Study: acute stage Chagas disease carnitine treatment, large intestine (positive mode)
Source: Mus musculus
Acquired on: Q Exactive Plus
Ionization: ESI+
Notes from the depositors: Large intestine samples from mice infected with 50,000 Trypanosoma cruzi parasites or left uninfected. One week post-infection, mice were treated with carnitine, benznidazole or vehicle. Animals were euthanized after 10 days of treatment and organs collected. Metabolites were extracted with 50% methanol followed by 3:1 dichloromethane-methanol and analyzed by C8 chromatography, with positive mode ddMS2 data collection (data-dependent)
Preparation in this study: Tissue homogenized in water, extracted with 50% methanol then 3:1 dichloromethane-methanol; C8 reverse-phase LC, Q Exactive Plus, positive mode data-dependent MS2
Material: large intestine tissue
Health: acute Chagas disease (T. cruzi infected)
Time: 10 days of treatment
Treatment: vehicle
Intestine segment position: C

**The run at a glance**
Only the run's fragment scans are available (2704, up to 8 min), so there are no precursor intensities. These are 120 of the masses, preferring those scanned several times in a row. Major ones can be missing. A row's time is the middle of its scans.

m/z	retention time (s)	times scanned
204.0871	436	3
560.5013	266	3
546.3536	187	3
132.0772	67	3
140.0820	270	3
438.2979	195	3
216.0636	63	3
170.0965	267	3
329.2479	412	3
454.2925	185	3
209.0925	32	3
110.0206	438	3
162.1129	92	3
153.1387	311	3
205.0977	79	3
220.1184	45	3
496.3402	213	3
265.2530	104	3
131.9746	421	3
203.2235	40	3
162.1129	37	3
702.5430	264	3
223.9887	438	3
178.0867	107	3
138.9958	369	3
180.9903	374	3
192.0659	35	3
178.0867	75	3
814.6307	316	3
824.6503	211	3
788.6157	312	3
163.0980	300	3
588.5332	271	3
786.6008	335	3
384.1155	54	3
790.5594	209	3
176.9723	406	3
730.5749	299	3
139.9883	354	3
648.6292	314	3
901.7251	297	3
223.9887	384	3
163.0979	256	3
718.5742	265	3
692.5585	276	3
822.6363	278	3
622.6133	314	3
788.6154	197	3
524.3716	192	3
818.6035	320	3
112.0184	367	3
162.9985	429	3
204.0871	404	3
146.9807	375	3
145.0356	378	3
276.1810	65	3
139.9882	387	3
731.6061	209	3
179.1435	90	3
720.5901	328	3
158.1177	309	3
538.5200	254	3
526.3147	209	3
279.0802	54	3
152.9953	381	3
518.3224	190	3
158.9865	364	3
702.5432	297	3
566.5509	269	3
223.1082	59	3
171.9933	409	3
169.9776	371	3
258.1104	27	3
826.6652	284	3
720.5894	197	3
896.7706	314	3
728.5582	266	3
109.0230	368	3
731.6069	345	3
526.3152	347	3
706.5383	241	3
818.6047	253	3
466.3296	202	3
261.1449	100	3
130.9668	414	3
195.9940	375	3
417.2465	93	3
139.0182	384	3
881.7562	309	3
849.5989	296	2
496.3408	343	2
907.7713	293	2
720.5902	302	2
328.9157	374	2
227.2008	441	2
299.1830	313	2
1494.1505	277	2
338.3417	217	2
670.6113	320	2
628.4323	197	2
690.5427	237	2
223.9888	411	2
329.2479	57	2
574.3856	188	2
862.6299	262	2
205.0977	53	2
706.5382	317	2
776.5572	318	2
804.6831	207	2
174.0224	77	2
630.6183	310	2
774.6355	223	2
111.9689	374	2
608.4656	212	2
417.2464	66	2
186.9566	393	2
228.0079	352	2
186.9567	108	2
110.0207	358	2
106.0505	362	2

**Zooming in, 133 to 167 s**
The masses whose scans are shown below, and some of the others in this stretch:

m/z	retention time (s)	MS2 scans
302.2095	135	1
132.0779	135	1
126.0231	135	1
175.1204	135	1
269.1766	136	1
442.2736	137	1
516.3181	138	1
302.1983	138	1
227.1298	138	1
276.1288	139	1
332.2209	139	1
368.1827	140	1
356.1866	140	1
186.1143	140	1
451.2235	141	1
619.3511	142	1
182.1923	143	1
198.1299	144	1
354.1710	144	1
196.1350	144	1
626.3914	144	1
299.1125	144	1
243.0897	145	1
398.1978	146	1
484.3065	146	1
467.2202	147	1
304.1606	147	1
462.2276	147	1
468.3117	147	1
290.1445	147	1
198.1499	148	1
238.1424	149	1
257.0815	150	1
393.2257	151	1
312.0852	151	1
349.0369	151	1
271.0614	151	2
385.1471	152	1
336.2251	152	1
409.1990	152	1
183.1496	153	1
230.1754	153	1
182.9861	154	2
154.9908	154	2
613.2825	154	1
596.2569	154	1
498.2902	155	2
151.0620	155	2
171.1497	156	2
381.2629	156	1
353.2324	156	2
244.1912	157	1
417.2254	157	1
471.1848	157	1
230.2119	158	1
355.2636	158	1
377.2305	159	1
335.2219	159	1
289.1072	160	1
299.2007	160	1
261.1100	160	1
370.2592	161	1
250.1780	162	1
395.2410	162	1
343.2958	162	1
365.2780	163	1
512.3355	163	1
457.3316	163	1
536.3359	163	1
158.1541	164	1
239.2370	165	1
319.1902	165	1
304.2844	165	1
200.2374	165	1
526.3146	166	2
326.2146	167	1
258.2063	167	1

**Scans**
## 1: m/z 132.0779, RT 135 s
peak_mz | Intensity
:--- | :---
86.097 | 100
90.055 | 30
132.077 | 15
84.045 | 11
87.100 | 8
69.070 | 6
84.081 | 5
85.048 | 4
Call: Low-mass fragments fit 90.055 C3H8NO2+, 84.045 C4H6NO+, 69.070 C5H9+.

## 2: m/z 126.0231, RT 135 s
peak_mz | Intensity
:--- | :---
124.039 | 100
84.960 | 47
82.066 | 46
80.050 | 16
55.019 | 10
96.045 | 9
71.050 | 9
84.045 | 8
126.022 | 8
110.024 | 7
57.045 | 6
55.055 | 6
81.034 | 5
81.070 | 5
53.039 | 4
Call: Not annotated.

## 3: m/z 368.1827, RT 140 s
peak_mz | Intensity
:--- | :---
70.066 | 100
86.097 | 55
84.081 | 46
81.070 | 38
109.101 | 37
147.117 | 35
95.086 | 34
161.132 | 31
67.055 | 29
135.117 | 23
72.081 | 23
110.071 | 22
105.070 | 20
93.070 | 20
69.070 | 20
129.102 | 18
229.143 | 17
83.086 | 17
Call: Formula candidates: C17H26N3O6+, score 0.11. Low-mass fragments fit 161.132 C12H17+, 147.117 C11H15+, 135.117 C10H15+, 110.071 C5H8N3+, 109.101 C8H13+, 105.070 C8H9+, 95.086 C7H11+, 93.070 C7H9+, 86.097 C5H12N+, 84.081 C5H10N+, 83.086 C6H11+, 81.070 C6H9+, 72.081 C4H10N+, 70.066 C4H8N+, 69.070 C5H9+, 67.055 C5H7+.

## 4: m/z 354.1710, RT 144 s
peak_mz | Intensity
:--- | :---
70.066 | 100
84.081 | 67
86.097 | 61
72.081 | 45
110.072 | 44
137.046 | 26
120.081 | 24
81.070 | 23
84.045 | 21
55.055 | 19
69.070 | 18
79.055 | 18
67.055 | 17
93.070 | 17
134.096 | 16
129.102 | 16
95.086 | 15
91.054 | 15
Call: Low-mass fragments fit 134.096 C9H12N+, 120.081 C8H10N+, 110.072 C5H8N3+, 95.086 C7H11+, 93.070 C7H9+, 91.054 C7H7+, 86.097 C5H12N+, 84.081 C5H10N+, 84.045 C4H6NO+, 81.070 C6H9+, 79.055 C6H7+, 72.081 C4H10N+, 70.066 C4H8N+, 69.070 C5H9+, 67.055 C5H7+, 55.055 C4H7+.

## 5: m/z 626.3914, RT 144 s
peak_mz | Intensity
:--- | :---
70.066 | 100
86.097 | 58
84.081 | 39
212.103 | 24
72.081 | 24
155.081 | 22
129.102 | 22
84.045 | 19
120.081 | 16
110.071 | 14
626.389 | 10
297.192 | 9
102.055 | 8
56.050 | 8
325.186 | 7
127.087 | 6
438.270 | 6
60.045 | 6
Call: Low-mass fragments fit 120.081 C8H10N+, 110.071 C5H8N3+, 102.055 C4H8NO2+, 86.097 C5H12N+, 84.081 C5H10N+, 84.045 C4H6NO+, 72.081 C4H10N+, 70.066 C4H8N+, 60.045 C2H6NO+, 56.050 C3H6N+.

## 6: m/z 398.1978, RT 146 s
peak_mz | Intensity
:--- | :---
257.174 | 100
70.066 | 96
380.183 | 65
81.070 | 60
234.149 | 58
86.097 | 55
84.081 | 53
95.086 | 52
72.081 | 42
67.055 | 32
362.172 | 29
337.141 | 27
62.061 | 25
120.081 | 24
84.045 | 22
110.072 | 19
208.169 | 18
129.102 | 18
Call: Low-mass fragments fit 120.081 C8H10N+, 110.072 C5H8N3+, 95.086 C7H11+, 86.097 C5H12N+, 84.081 C5H10N+, 84.045 C4H6NO+, 81.070 C6H9+, 72.081 C4H10N+, 70.066 C4H8N+, 67.055 C5H7+, 62.061 C2H8NO+.

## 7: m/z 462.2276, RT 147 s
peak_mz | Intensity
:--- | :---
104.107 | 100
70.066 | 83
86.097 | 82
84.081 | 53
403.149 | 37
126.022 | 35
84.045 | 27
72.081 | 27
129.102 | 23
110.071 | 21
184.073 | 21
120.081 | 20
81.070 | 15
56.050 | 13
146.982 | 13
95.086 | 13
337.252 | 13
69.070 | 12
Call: Formula candidates: C20H36N3O7S+, score 0.23. Low-mass fragments fit 120.081 C8H10N+, 110.071 C5H8N3+, 104.107 C5H14NO+, 95.086 C7H11+, 86.097 C5H12N+, 84.081 C5H10N+, 84.045 C4H6NO+, 81.070 C6H9+, 72.081 C4H10N+, 70.066 C4H8N+, 69.070 C5H9+, 56.050 C3H6N+.

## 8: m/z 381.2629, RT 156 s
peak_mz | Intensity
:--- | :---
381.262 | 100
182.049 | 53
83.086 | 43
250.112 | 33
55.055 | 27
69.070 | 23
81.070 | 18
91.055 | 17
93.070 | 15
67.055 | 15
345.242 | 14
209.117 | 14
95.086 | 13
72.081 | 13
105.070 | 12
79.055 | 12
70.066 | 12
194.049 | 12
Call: Losses from the precursor: 2 H2O to 345.242. Low-mass fragments fit 105.070 C8H9+, 95.086 C7H11+, 93.070 C7H9+, 91.055 C7H7+, 83.086 C6H11+, 81.070 C6H9+, 79.055 C6H7+, 72.081 C4H10N+, 70.066 C4H8N+, 69.070 C5H9+, 67.055 C5H7+, 55.055 C4H7+.

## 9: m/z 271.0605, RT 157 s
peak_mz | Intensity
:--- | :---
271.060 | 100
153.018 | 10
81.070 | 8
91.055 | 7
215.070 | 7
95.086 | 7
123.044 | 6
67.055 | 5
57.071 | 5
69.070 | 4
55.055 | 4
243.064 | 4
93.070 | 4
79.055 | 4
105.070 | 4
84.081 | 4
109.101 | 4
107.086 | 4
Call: Low-mass fragments fit 91.055 C7H7+, 84.081 C5H10N+, 69.070 C5H9+, 67.055 C5H7+, 57.071 C4H9+, 55.055 C4H7+.

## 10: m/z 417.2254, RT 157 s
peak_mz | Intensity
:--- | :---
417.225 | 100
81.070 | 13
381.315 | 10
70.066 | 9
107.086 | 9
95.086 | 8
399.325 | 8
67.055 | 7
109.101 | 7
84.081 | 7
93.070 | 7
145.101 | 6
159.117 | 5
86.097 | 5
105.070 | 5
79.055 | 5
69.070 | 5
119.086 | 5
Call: Low-mass fragments fit 159.117 C12H15+, 145.101 C11H13+, 119.086 C9H11+, 109.101 C8H13+, 107.086 C8H11+, 105.070 C8H9+, 95.086 C7H11+, 93.070 C7H9+, 86.097 C5H12N+, 84.081 C5H10N+, 81.070 C6H9+, 79.055 C6H7+, 70.066 C4H8N+, 69.070 C5H9+, 67.055 C5H7+.

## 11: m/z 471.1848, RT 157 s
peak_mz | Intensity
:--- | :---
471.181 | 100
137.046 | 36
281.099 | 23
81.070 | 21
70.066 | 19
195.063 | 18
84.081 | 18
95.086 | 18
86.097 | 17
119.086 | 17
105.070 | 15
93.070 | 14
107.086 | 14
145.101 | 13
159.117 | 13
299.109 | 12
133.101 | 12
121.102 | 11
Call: Low-mass fragments fit 159.117 C12H15+, 145.101 C11H13+, 133.101 C10H13+, 121.102 C9H13+, 119.086 C9H11+, 107.086 C8H11+, 105.070 C8H9+, 95.086 C7H11+, 93.070 C7H9+, 86.097 C5H12N+, 84.081 C5H10N+, 81.070 C6H9+, 70.066 C4H8N+.

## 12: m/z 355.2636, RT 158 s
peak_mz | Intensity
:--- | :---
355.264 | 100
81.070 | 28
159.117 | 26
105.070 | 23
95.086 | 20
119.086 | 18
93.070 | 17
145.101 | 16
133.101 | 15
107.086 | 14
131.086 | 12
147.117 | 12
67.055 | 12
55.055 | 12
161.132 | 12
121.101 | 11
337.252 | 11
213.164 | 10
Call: Low-mass fragments fit 161.132 C12H17+, 159.117 C12H15+, 147.117 C11H15+, 145.101 C11H13+, 133.101 C10H13+, 131.086 C10H11+, 121.101 C9H13+, 119.086 C9H11+, 107.086 C8H11+, 105.070 C8H9+, 95.086 C7H11+, 93.070 C7H9+, 81.070 C6H9+, 67.055 C5H7+, 55.055 C4H7+.

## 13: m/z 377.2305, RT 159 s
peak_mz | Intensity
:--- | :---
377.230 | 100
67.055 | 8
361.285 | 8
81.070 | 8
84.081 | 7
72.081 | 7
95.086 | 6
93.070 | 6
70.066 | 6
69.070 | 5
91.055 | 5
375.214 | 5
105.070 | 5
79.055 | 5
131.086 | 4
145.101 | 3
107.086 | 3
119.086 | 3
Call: Low-mass fragments fit 145.101 C11H13+, 131.086 C10H11+, 119.086 C9H11+, 107.086 C8H11+, 105.070 C8H9+, 95.086 C7H11+, 93.070 C7H9+, 91.055 C7H7+, 84.081 C5H10N+, 81.070 C6H9+, 79.055 C6H7+, 72.081 C4H10N+, 70.066 C4H8N+, 69.070 C5H9+, 67.055 C5H7+.

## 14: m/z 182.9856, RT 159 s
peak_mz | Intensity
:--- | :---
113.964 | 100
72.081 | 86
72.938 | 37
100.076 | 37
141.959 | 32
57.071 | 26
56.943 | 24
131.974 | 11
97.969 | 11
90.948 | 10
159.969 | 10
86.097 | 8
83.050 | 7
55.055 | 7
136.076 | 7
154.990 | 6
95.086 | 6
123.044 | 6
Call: Reads as iron adduct ion (FeC5H7N2O2+).

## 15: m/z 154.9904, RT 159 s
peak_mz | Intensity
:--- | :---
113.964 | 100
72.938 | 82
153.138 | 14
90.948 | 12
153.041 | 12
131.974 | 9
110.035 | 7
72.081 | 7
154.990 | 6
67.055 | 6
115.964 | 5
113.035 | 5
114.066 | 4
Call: Reads as iron adduct ion (FeC4H7N2O+).

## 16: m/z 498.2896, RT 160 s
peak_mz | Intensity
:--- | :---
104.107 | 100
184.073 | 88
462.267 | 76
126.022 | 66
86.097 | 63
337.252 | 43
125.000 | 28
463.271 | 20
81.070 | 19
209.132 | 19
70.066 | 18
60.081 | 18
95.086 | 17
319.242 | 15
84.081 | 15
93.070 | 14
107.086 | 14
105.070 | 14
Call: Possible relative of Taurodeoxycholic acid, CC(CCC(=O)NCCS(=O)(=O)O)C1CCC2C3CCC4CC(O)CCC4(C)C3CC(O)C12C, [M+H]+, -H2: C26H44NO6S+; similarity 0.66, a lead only. Formula candidates: C26H44NO6S+, score 0.57. Assuming C26H44NO6S+: assigned product ions: 462.267 C26H40NO4S+, 337.252 C24H33O+, 319.242 C24H31+, 209.132 C16H17+, 126.022 C2H8NO3S+, 107.086 C8H11+, 105.070 C8H9+, 104.107 C5H14NO+, 95.086 C7H11+, 93.070 C7H9+, 86.097 C5H12N+, 84.081 C5H10N+, 81.070 C6H9+, 70.066 C4H8N+, 60.081 C3H10N+.

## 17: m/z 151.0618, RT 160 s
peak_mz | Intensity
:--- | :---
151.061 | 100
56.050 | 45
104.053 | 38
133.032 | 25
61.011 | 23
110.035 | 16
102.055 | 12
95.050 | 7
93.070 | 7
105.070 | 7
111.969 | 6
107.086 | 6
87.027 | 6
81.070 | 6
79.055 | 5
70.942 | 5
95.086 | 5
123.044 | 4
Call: Composition C6H7N4O+; not identified further.

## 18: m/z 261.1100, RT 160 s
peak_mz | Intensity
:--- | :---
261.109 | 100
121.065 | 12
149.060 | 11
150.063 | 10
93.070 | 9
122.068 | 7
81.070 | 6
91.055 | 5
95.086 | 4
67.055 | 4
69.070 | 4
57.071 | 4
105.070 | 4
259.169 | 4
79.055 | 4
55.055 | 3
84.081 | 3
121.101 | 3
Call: Low-mass fragments fit 121.101 C9H13+, 105.070 C8H9+, 95.086 C7H11+, 93.070 C7H9+, 91.055 C7H7+, 84.081 C5H10N+, 81.070 C6H9+, 79.055 C6H7+, 69.070 C5H9+, 67.055 C5H7+, 57.071 C4H9+, 55.055 C4H7+.

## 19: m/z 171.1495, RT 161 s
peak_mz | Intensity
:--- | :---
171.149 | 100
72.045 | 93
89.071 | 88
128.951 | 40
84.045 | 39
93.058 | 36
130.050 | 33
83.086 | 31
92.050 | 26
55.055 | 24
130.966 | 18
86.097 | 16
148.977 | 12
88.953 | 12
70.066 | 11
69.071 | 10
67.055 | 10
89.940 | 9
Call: Ion C9H19N2O+, likely [M+H]+ of C9H18N2O; structure open.
Assigned peaks:
  55.055 C4H7+
  67.055 C5H7+
  69.071 C5H9+
  70.066 C4H8N+
  72.045 C3H6NO+ (C6H13N lost)
  83.086 C6H11+ (C3H8N2O lost)
  84.045 C4H6NO+ (C5H13N lost)
  86.097 C5H12N+ (C4H7NO lost)
  89.071 C3H9N2O+ (C6H10 lost)
  92.050 C6H6N+
  93.058 C6H7N+•
  171.149 precursor

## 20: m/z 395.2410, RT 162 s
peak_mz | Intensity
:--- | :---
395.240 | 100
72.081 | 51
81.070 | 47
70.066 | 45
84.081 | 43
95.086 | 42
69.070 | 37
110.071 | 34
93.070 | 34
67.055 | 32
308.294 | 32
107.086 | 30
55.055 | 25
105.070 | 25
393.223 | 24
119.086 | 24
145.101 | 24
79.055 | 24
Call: Formula candidates: C18H31N6O4+, score 0.10. Low-mass fragments fit 119.086 C9H11+, 110.071 C5H8N3+, 107.086 C8H11+, 105.070 C8H9+, 95.086 C7H11+, 93.070 C7H9+, 84.081 C5H10N+, 81.070 C6H9+, 79.055 C6H7+, 72.081 C4H10N+, 70.066 C4H8N+, 69.070 C5H9+, 67.055 C5H7+, 55.055 C4H7+.

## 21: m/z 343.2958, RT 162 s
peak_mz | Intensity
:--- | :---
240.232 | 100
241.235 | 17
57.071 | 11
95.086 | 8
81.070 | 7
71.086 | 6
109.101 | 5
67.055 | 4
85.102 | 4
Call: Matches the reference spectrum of Lauramidopropyl betaine. Formula C19H38N2O3, ion [M+H]+, structure CCCCCCCCCCCC(=O)NCCC[N+](C)(C)CC(=O)[O-]. Chain, branch and double-bond positions are not determined.
Assigned peaks:
  57.071 C4H9+
  67.055 C5H7+
  71.086 C5H11+
  81.070 C6H9+
  85.102 C6H13+
  95.086 C7H11+
  109.101 C8H13+
  240.232 C15H30NO+

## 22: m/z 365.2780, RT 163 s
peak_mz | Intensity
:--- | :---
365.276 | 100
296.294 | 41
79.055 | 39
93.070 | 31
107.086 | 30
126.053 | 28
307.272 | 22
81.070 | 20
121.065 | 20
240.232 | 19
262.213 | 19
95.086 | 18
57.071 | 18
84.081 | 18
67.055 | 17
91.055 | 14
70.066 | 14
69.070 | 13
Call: Appears at about the same time as scan 21, and together they fit one molecule, C19H38N2O3, as [M+H]+ there and [M+Na]+ here. Likely Lauramidopropyl betaine, CCCCCCCCCCCC(=O)NCCC[N+](C)(C)CC(=O)[O-] or a close isomer (C19H38N2O3, [M+Na]+). A better scan would help confirm this.
Assigned peaks:
  57.071 C4H9+
  67.055 C5H7+
  69.070 C5H9+
  70.066 C4H8N+
  79.055 C6H7+
  81.070 C6H9+
  84.081 C5H10N+
  91.055 C7H7+
  93.070 C7H9+
  95.086 C7H11+
  107.086 C8H11+
  121.065 C8H9O+
  126.053 C4H9NNaO2+
  240.232 C15H30NO+
  262.213 C15H29NNaO+
  296.294 C19H38NO+ (NNaO2 lost)
  307.272 C17H36N2NaO+ (C2H2O2 lost)
  365.276 precursor

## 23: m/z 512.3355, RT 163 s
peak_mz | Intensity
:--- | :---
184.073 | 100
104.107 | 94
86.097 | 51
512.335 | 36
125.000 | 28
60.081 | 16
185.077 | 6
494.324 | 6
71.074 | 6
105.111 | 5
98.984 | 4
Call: A weak lead: LPC 16:0;O, C24H50NO8P, [M+H]+.
Assigned peaks:
  60.081 C3H10N+
  86.097 C5H12N+
  98.984 H4O4P+
  104.107 C5H14NO+
  125.000 C2H6O4P+
  184.073 C5H15NO4P+
  494.324 C24H49NO7P+ (H2O lost)
  512.335 precursor

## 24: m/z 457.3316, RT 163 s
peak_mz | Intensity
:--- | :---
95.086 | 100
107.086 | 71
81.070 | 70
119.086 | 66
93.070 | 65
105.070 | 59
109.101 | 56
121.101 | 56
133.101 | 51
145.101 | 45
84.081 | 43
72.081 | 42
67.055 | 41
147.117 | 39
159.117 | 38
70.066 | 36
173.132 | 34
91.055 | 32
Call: Low-mass fragments fit 173.132 C13H17+, 159.117 C12H15+, 147.117 C11H15+, 145.101 C11H13+, 133.101 C10H13+, 121.101 C9H13+, 119.086 C9H11+, 109.101 C8H13+, 107.086 C8H11+, 105.070 C8H9+, 95.086 C7H11+, 93.070 C7H9+, 91.055 C7H7+, 84.081 C5H10N+, 81.070 C6H9+, 72.081 C4H10N+, 70.066 C4H8N+, 67.055 C5H7+.

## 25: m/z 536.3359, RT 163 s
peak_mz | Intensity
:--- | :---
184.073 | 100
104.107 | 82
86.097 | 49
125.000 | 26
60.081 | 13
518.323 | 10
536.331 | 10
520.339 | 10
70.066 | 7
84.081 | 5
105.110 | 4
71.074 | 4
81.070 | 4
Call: Ion C26H51NO8P+, likely [M+H]+ of C26H50NO8P; structure open.
Assigned peaks:
  60.081 C3H10N+
  70.066 C4H8N+
  81.070 C6H9+
  84.081 C5H10N+
  86.097 C5H12N+
  104.107 C5H14NO+
  125.000 C2H6O4P+
  184.073 C5H15NO4P+
  518.323 C26H49NO7P+ (H2O lost)
  536.331 precursor

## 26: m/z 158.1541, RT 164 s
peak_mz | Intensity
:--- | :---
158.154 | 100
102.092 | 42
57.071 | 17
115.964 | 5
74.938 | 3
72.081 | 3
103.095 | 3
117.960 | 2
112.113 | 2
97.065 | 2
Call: Ion C9H20NO+, likely [M+H]+ of C9H19NO; structure open.
Assigned peaks:
  57.071 C4H9+
  72.081 C4H10N+ (C5H10O lost)
  102.092 C5H12NO+ (C4H8 lost)
  112.113 C7H14N+ (C2H6O lost)
  158.154 precursor

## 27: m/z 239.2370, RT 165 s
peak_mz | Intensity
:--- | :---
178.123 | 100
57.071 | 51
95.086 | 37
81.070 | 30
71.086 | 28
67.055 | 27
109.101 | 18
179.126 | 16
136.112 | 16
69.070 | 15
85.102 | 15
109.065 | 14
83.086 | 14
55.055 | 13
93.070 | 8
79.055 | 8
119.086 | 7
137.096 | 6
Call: Composition C16H31O+; not identified further.
Assigned peaks:
  55.055 C4H7+
  57.071 C4H9+
  67.055 C5H7+
  69.070 C5H9+
  71.086 C5H11+
  79.055 C6H7+
  81.070 C6H9+
  83.086 C6H11+
  85.102 C6H13+
  93.070 C7H9+
  95.086 C7H11+
  109.101 C8H13+
Candidates, with the chance of each:
  hexadec-1-yn-3-ol, C#CC(O)CCCCCCCCCCCCC as [M+H]+, p=0.11
  Palmitic acid, CCCCCCCCCCCCCCCC(=O)O as [M+H-H2O]+, p=0.03
  none of these, p=0.86

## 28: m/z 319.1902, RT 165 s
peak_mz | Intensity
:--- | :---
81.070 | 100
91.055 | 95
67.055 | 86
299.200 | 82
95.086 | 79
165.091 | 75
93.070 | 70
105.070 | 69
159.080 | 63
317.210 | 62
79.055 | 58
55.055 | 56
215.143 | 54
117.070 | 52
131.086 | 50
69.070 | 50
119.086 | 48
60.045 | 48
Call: Low-mass fragments fit 131.086 C10H11+, 119.086 C9H11+, 117.070 C9H9+, 105.070 C8H9+, 95.086 C7H11+, 93.070 C7H9+, 91.055 C7H7+, 81.070 C6H9+, 79.055 C6H7+, 69.070 C5H9+, 67.055 C5H7+, 60.045 C2H6NO+, 55.055 C4H7+.

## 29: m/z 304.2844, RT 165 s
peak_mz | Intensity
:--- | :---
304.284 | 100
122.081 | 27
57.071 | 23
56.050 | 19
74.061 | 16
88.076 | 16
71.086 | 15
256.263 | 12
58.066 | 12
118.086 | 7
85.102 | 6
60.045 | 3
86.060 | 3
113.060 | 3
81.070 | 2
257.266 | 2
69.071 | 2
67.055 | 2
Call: Ion C17H38NO3+, likely [M+H]+ of C17H37NO3; structure open.
Assigned peaks:
  56.050 C3H6N+
  57.071 C4H9+
  58.066 C3H8N+
  60.045 C2H6NO+
  67.055 C5H7+
  69.071 C5H9+
  71.086 C5H11+
  74.061 C3H8NO+
  81.070 C6H9+
  85.102 C6H13+
  86.060 C4H8NO+
  88.076 C4H10NO+
  113.060 C6H9O2+
  118.086 C5H12NO2+
  122.081 C4H12NO3+
  256.263 C16H34NO+ (CH4O2 lost)
  304.284 precursor
Candidates for C17H37NO3 [M+H]+, with the chance of each:
  N,N-bis(2-hydroxyethyl)tridecan-1-amine oxide, CCCCCCCCCCCCC[N+]([O-])(CCO)CCO, p=0.49
  none of these, p=0.51

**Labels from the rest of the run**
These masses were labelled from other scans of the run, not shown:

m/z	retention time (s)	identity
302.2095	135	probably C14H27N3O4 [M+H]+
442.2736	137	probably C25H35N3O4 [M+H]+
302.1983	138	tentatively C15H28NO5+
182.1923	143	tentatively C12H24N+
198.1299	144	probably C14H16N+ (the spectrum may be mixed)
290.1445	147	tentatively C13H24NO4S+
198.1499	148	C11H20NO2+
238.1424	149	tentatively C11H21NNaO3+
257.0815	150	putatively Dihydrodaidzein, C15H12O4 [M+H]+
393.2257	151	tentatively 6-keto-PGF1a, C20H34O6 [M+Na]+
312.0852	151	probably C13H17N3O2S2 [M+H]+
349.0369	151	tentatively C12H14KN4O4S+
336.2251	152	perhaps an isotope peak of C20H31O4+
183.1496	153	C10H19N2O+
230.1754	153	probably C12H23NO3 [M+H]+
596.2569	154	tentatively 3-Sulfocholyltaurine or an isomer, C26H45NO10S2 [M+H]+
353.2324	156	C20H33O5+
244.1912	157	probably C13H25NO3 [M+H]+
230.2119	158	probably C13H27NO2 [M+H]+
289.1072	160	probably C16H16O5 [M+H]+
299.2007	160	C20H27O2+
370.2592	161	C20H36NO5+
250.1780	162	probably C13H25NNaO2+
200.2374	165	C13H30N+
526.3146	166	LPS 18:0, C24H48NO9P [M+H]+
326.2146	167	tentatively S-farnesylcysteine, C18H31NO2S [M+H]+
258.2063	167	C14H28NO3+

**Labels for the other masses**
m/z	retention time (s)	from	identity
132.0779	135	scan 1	unassigned
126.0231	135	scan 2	unassigned
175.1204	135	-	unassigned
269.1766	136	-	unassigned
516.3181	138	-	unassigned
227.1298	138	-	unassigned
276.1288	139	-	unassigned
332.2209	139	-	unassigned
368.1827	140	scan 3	unassigned
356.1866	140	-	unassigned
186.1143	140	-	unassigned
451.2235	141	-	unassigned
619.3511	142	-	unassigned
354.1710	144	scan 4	unassigned
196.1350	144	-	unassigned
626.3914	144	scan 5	unassigned
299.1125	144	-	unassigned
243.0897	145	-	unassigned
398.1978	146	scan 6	unassigned
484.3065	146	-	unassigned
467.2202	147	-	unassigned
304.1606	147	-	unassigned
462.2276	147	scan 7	unassigned
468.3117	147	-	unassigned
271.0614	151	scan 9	unassigned
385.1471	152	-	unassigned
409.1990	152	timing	probably [M+K]+ of the molecule that gives 393.2257 (tentatively 6-keto-PGF1a)
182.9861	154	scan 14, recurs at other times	probably an iron adduct ion (perhaps background, or a peak's tail)
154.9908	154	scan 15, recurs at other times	probably an iron adduct ion (perhaps background, or a peak's tail)
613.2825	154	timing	probably [M+NH4]+ of the molecule that gives 596.2569 (tentatively 3-Sulfocholyltaurine or an isomer)
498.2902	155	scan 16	unassigned
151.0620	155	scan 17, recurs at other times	probably C6H7N4O+ (perhaps background, or a peak's tail)
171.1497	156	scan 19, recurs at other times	probably C9H18N2O [M+H]+ (perhaps background, or a peak's tail)
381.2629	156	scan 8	unassigned
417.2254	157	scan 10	unassigned
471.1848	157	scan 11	unassigned
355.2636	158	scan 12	unassigned
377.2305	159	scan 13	unassigned
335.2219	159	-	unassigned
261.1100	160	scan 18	unassigned
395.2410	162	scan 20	unassigned
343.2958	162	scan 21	putatively Lauramidopropyl betaine or an isomer, C19H38N2O3 [M+H]+, usually a lab contaminant
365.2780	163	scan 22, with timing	probably [M+Na]+ of the molecule that gives 343.2958 (putatively Lauramidopropyl betaine or an isomer), usually a lab contaminant
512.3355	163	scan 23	tentatively LPC 16:0;O, C24H50NO8P [M+H]+
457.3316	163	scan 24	unassigned
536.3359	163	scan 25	probably C26H50NO8P [M+H]+
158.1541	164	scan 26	probably C9H19NO [M+H]+
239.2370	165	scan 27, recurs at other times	C16H31O+ (perhaps background, or a peak's tail)
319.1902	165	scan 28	unassigned
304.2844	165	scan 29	probably C17H37NO3 [M+H]+

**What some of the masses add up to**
- At 151 s, 2 masses probably come from one molecule, tentatively 6-keto-PGF1a (C20H34O6): 393.2257 [M+Na]+ and 409.1990 [M+K]+.
- At 154 s, 2 masses probably come from one molecule, tentatively 3-Sulfocholyltaurine or an isomer (C26H45NO10S2): 596.2569 [M+H]+ and 613.2825 [M+NH4]+.
- At 162 s, 2 masses probably come from one molecule, putatively Lauramidopropyl betaine or an isomer (C19H38N2O3), usually a lab contaminant: 343.2958 [M+H]+ and 365.2780 [M+Na]+.